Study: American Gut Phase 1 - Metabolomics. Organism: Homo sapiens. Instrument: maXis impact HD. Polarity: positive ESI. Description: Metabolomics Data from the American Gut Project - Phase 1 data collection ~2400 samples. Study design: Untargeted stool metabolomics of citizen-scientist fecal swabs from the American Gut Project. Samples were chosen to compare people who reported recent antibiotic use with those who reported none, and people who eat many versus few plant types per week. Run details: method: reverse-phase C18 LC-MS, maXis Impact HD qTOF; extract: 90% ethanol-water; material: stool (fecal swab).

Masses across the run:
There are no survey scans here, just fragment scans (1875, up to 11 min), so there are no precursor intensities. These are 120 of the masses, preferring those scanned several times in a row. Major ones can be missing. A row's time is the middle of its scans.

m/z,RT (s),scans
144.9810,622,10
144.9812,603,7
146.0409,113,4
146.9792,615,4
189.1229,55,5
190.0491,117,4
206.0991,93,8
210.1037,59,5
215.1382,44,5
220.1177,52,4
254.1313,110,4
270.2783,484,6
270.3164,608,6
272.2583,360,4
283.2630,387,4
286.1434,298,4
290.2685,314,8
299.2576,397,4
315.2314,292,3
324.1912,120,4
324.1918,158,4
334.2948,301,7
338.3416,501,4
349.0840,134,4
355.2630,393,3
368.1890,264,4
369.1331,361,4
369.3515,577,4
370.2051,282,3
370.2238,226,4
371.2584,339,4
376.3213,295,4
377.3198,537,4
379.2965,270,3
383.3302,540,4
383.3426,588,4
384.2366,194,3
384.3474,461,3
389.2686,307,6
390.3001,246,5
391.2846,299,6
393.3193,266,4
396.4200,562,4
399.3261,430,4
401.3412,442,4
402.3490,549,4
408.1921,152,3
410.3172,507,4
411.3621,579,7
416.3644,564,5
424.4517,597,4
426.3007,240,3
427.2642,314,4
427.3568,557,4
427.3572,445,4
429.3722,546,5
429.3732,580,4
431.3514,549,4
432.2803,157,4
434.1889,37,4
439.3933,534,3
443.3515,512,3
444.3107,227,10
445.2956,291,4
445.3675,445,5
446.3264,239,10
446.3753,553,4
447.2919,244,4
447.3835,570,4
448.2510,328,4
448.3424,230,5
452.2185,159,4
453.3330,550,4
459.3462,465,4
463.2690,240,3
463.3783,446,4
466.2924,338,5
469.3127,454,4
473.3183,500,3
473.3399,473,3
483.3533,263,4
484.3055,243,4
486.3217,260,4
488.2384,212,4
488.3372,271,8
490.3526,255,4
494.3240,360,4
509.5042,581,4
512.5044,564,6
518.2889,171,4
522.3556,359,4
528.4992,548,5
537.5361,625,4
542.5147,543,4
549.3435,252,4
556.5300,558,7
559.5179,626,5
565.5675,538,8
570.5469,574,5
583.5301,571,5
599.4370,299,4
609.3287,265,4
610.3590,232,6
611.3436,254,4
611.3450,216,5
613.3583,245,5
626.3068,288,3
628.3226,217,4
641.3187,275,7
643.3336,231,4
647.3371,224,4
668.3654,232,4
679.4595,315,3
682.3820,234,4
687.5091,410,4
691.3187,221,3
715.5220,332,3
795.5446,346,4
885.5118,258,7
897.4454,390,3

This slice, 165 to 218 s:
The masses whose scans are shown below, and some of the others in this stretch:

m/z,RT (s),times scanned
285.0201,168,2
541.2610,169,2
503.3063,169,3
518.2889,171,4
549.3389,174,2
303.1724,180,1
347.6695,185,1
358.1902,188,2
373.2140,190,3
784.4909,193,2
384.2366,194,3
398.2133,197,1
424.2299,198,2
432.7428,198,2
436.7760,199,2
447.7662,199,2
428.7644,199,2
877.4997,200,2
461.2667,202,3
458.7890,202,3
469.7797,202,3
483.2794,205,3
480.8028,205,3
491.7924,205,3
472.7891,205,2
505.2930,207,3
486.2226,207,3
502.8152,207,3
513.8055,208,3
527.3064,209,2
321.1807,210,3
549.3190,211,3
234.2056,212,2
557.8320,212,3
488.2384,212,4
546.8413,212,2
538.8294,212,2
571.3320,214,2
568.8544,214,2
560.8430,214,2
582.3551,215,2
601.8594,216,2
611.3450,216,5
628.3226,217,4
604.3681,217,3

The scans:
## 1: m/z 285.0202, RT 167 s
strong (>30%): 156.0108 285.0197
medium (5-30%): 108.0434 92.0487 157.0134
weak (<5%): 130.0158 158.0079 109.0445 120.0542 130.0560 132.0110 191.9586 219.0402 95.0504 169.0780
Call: C10H9ClN4O2S, seen as [M+H]+; assigned to Sulfachloropyridazine, Nc1ccc(S(=O)(=O)Nc2ccc(Cl)nn2)cc1. Class: Benzene and substituted derivatives.
Structure candidates for C10H9ClN4O2S [M+H]+, most likely first: Sulfachloropyridazine, Nc1ccc(S(=O)(=O)Nc2ccc(Cl)nn2)cc1: 0.91; Sulfaclozine, Nc1ccc(S(=O)(=O)Nc2cncc(Cl)n2)cc1: 0.04; not listed: 0.05
Annotated peaks: m/z 92.0487 C6H6N+ (piece *c1ccc(N)cc1); m/z 108.0434 C6H6NO+ loss of C4H4ClN3OS; m/z 130.0158 C4H5ClN3+ (piece *Nc1ccc(Cl)nn1); m/z 156.0108 C6H6NO2S+ (piece *S(=O)(=O)c1ccc(N)cc1); m/z 285.0197 C10H10ClN4O2S+ (precursor)

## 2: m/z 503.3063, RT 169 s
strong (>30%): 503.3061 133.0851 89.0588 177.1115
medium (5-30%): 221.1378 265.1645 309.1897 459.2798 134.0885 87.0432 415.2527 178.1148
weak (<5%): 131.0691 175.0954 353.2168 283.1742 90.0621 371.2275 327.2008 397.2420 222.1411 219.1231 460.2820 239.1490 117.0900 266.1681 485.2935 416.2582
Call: C22H46O12, seen as [M+H]+. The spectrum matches undecaethylene glycol, OCCOCCOCCOCCOCCOCCOCCOCCOCCOCCOCCO (MSI level 2). (Organic oxygen compounds > Organooxygen compounds).
Annotated peaks: m/z 87.0432 C4H7O2+; m/z 89.0588 C4H9O2+ (piece *CCOCCO); m/z 117.0900 C6H13O2+; m/z 131.0691 C6H11O3+; m/z 133.0851 C6H13O3+ (piece *CCOCCOCCO); m/z 175.0954 C8H15O4+; m/z 177.1115 C8H17O4+ (piece *CCOCCOCCOCCO); m/z 221.1378 C10H21O5+ (piece *CCOCCOCCOCCOCCO); m/z 265.1645 C12H25O6+ (piece *CCOCCOCCOCCOCCOCCO); m/z 283.1742 C12H27O7+ (piece *OCCOCCOCCOCCOCCOCCO); m/z 327.2008 C14H31O8+ (piece *OCCOCCOCCOCCOCCOCCOCCO); m/z 503.3061 C22H47O12+ (precursor)

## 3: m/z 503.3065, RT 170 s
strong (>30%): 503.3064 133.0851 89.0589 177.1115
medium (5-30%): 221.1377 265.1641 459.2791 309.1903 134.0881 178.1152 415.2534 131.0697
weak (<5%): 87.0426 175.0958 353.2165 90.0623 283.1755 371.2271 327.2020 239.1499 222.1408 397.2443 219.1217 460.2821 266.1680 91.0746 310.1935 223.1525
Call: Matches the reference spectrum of undecaethylene glycol. Formula C22H46O12, ion [M+H]+, structure OCCOCCOCCOCCOCCOCCOCCOCCOCCOCCOCCO. (Organic oxygen compounds / Organooxygen compounds).
Annotated peaks: m/z 89.0589 C4H9O2+ (piece *CCOCCO); m/z 131.0697 C6H11O3+; m/z 133.0851 C6H13O3+ (piece *CCOCCOCCO); m/z 175.0958 C8H15O4+; m/z 177.1115 C8H17O4+ (piece *CCOCCOCCOCCO); m/z 221.1377 C10H21O5+ (piece *CCOCCOCCOCCOCCO); m/z 265.1641 C12H25O6+ (piece *CCOCCOCCOCCOCCOCCO); m/z 503.3064 C22H47O12+ (precursor)

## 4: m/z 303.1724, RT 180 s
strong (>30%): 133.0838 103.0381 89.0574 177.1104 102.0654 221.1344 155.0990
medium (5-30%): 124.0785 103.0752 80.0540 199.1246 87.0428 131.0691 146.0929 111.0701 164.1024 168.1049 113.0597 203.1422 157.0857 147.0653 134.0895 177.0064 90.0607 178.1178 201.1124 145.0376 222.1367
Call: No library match. No formula scored well. By mass alone: 157.0857 C8H13O3+, 113.0597 C6H9O2+, 103.0752 C5H11O2+, 103.0381 C4H7O3+, 102.0654 C3H8N3O+.

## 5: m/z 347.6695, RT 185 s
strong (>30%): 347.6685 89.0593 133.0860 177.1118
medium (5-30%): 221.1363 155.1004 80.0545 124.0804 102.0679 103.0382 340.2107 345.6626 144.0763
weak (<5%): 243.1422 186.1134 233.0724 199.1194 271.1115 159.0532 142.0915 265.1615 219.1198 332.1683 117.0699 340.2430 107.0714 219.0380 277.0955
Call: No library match. No formula scored well. By mass alone: 144.0763 C5H10N3O2+, 133.0860 C6H13O3+, 103.0382 C4H7O3+, 89.0593 C4H9O2+. Commonly read as 133.0860 (polyethylene glycol unit), 89.0593 (polyethylene glycol unit), though other structures fit.

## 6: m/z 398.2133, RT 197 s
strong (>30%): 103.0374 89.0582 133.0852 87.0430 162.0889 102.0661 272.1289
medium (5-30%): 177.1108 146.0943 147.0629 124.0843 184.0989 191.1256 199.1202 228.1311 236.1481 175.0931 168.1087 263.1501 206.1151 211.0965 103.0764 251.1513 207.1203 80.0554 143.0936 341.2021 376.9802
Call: Reads as magnesium adduct ion (MgC16H37NO6Cl+).

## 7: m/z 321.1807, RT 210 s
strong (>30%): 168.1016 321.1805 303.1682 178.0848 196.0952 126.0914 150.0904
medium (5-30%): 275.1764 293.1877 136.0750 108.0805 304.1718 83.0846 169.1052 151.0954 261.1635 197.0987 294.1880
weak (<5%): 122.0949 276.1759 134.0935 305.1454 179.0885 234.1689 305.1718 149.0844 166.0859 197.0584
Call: C17H25N2O4+; most likely C17H24N2O4 as [M+H]+. No structure assigned.
Annotated peaks: m/z 83.0846 C6H11+; m/z 108.0805 C7H10N+; m/z 122.0949 C8H12N+ loss of C9H13NO4; m/z 126.0914 C7H12NO+ loss of C10H13NO3; m/z 136.0750 C8H10NO+ loss of C9H15NO3; m/z 150.0904 C9H12NO+ loss of C8H13NO3; m/z 168.1016 C9H14NO2+ loss of C8H11NO2; m/z 178.0848 C10H12NO2+ loss of C7H13NO2; m/z 196.0952 C10H14NO3+ loss of C7H11NO; m/z 303.1682 C17H23N2O3+ loss of H2O; m/z 321.1805 C17H25N2O4+ (precursor)

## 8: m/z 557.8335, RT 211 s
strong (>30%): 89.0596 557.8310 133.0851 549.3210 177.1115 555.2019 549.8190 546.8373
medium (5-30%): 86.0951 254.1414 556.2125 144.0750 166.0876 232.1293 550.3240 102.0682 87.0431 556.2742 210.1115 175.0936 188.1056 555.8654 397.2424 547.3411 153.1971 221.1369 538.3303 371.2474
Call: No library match. No formula scored well. By mass alone: 133.0851 C6H13O3+, 89.0596 C4H9O2+, 87.0431 C4H7O2+. Commonly read as 133.0851 (polyethylene glycol unit), 89.0596 (polyethylene glycol unit), though other structures fit.

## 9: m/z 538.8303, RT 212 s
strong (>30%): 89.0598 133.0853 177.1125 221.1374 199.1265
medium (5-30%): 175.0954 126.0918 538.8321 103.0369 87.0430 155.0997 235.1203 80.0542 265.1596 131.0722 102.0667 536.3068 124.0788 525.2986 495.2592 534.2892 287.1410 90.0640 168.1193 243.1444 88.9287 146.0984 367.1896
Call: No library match. No formula scored well. By mass alone: 133.0853 C6H13O3+, 89.0598 C4H9O2+, 87.0430 C4H7O2+. Commonly read as 133.0853 (polyethylene glycol unit), 89.0598 (polyethylene glycol unit), though other structures fit.

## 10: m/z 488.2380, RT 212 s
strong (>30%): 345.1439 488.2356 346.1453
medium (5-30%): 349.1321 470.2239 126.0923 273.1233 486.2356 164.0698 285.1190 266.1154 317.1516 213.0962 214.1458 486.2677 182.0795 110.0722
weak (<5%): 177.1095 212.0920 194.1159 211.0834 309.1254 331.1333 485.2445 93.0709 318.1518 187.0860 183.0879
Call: Tentative composition C25H34N3O7+. This scan alone may not settle the call.
Annotated peaks: m/z 164.0698 C9H10NO2+; m/z 182.0795 C9H12NO3+; m/z 187.0860 C11H11N2O+; m/z 194.1159 C11H16NO2+; m/z 213.0962 C7H17O7+; m/z 266.1154 C17H16NO2+; m/z 273.1233 C15H17N2O3+; m/z 309.1254 C23H17O+; m/z 317.1516 C22H21O2+; m/z 318.1518 C14H24NO7+ loss of C11H10N2; m/z 345.1439 C18H21N2O5+ loss of C7H13NO2; m/z 488.2356 C25H34N3O7+ (precursor)

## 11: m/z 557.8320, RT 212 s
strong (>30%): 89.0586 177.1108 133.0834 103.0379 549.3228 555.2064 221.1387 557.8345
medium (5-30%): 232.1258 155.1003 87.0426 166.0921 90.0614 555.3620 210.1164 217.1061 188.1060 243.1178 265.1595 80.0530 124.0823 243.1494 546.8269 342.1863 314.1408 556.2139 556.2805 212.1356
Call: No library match. No formula scored well. By mass alone: 103.0379 C4H7O3+, 89.0586 C4H9O2+. Commonly read as 89.0586 (polyethylene glycol unit), though other structures fit.

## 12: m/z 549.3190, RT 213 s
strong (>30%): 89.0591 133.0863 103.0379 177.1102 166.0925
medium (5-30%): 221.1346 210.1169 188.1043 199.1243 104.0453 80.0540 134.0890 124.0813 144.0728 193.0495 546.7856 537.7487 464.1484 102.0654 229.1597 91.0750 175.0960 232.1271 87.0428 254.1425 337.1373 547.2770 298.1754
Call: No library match. No formula scored well. By mass alone: 103.0379 C4H7O3+, 102.0654 C3H8N3O+, 91.0750 C4H11O2+, 89.0591 C4H9O2+. Commonly read as 89.0591 (polyethylene glycol unit), though other structures fit.

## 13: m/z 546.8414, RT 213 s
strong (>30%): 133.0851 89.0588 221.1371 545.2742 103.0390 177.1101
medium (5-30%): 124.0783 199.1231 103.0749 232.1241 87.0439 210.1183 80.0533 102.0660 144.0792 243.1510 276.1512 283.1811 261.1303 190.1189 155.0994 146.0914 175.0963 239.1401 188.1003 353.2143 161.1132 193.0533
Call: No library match. No formula scored well. By mass alone: 146.0914 C5H12N3O2+, 103.0749 C5H11O2+, 103.0390 C4H7O3+, 89.0588 C4H9O2+, 87.0439 C4H7O2+. Commonly read as 89.0588 (polyethylene glycol unit), though other structures fit.

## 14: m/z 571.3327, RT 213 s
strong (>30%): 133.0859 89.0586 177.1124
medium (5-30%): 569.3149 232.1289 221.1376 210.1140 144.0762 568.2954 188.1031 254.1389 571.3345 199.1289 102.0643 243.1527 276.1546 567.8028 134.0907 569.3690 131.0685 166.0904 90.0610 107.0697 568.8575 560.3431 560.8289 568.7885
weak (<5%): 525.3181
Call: Tentative composition C26H51O13+. Another ion of the same compound would help confirm this.
Annotated peaks: m/z 89.0586 C4H9O2+; m/z 107.0697 C4H11O3+; m/z 133.0859 C6H13O3+; m/z 221.1376 C10H21O5+; m/z 571.3345 C26H51O13+ (precursor)

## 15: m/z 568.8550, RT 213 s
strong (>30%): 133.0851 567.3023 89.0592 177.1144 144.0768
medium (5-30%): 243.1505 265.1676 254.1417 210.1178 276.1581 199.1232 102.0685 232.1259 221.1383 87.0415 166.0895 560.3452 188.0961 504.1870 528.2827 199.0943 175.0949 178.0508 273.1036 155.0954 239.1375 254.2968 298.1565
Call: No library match. No formula scored well. By mass alone: 133.0851 C6H13O3+, 89.0592 C4H9O2+. Commonly read as 133.0851 (polyethylene glycol unit), 89.0592 (polyethylene glycol unit), though other structures fit.

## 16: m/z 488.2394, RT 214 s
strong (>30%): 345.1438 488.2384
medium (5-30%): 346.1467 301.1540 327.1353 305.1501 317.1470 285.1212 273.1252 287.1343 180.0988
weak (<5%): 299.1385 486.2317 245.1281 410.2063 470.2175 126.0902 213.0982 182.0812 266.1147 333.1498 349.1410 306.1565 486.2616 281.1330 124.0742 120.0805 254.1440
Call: Ion formula C25H34N3O7+; adduct and structure open. This scan alone may not settle the call.
Annotated peaks: m/z 126.0902 C7H12NO+; m/z 245.1281 C14H17N2O2+; m/z 285.1212 C16H17N2O3+; m/z 299.1385 C17H19N2O3+ loss of C8H15NO4; m/z 301.1540 C17H21N2O3+ loss of C8H13NO4; m/z 317.1470 C17H21N2O4+ loss of C8H13NO3; m/z 327.1353 C23H19O2+; m/z 345.1438 C18H21N2O5+ loss of C7H13NO2; m/z 410.2063 C23H28N3O4+ loss of C2H6O3

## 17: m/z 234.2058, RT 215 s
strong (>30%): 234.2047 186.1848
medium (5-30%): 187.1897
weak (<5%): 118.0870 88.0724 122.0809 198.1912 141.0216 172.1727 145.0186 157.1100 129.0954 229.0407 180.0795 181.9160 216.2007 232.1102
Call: C12H28NO3+; most likely C12H27NO3 as [M+H]+. No structure assigned. This scan alone may not settle the call.
Structure candidates for C12H27NO3 [M+H]+, most likely first: N,N-bis(2-hydroxyethyl)octan-1-amine oxide, CCCCCCCC[N+]([O-])(CCO)CCO: 0.41; not listed: 0.59
Annotated peaks: m/z 122.0809 C4H12NO3+ loss of C8H16; m/z 186.1848 C11H24NO+ loss of CH4O2; m/z 234.2047 C12H28NO3+ (precursor)

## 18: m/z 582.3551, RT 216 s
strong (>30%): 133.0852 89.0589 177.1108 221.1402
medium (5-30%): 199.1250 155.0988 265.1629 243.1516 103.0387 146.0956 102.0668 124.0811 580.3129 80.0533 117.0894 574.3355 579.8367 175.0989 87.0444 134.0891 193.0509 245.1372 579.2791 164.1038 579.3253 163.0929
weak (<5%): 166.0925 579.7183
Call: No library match. No formula scored well. By mass alone: 146.0956 C10H12N+, 133.0852 C6H13O3+, 103.0387 C4H7O3+, 89.0589 C4H9O2+. Commonly read as 133.0852 (polyethylene glycol unit), 89.0589 (polyethylene glycol unit), though other structures fit.

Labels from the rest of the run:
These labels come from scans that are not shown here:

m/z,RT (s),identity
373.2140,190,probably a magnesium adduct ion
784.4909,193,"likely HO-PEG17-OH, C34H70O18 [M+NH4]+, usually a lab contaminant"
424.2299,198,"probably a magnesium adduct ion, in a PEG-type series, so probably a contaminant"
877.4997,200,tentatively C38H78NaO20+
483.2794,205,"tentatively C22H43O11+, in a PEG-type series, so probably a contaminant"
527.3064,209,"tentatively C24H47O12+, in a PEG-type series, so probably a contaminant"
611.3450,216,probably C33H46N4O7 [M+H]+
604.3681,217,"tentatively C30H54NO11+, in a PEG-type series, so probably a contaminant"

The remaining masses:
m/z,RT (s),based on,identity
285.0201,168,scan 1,"Sulfachloropyridazine, C10H9ClN4O2S [M+H]+, often an added standard"
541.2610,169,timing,"probably [M+K]+ of the molecule that gives 503.3063 (putatively undecaethylene glycol), usually a lab contaminant"
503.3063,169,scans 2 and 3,"putatively undecaethylene glycol, C22H46O12 [M+H]+, usually a lab contaminant"
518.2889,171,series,"likely a PEG-type polymer or detergent, one of a series with steps of C2H4O"
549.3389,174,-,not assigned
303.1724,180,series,"likely a PEG-type polymer or detergent, one of a series with steps of C2H4O"
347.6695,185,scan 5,not assigned
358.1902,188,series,"likely a PEG-type polymer or detergent, one of a series with steps of C2H4O"
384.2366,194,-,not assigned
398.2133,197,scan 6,probably a magnesium adduct ion
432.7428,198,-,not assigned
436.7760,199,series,"likely a PEG-type polymer or detergent, one of a series with steps of C2H4O"
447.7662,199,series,"likely a PEG-type polymer or detergent, one of a series with steps of C2H4O"
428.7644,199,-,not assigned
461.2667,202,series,"likely a PEG-type polymer or detergent, one of a series with steps of C2H4O"
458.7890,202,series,"likely a PEG-type polymer or detergent, one of a series with steps of C2H4O"
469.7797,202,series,"likely a PEG-type polymer or detergent, one of a series with steps of C2H4O"
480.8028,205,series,"likely a PEG-type polymer or detergent, one of a series with steps of C2H4O"
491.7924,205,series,"likely a PEG-type polymer or detergent, one of a series with steps of C2H4O"
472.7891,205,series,"likely a PEG-type polymer or detergent, one of a series with steps of C2H4O"
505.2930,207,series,"likely a PEG-type polymer or detergent, one of a series with steps of C2H4O"
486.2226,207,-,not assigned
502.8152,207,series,"likely a PEG-type polymer or detergent, one of a series with steps of C2H4O"
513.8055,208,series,"likely a PEG-type polymer or detergent, one of a series with steps of C2H4O"
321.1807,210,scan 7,probably C17H24N2O4 [M+H]+
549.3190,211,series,"likely a PEG-type polymer or detergent, one of a series with steps of C2H4O"
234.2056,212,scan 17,probably C12H27NO3 [M+H]+
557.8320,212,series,"likely a PEG-type polymer or detergent, one of a series with steps of C2H4O"
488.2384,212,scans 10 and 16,tentatively C25H34N3O7+
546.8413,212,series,"likely a PEG-type polymer or detergent, one of a series with steps of C2H4O"
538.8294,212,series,"likely a PEG-type polymer or detergent, one of a series with steps of C2H4O"
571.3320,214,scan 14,"tentatively C26H51O13+, in a PEG-type series, so probably a contaminant"
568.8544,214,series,"likely a PEG-type polymer or detergent, one of a series with steps of C2H4O"
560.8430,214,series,"likely a PEG-type polymer or detergent, one of a series with steps of C2H4O"
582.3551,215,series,"likely a PEG-type polymer or detergent, one of a series with steps of C2H4O"
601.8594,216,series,"likely a PEG-type polymer or detergent, one of a series with steps of C2H4O"
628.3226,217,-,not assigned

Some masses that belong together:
- At 169 s, 2 masses probably come from one molecule, putatively undecaethylene glycol (C22H46O12), usually a lab contaminant: 503.3063 [M+H]+ and 541.2610 [M+K]+.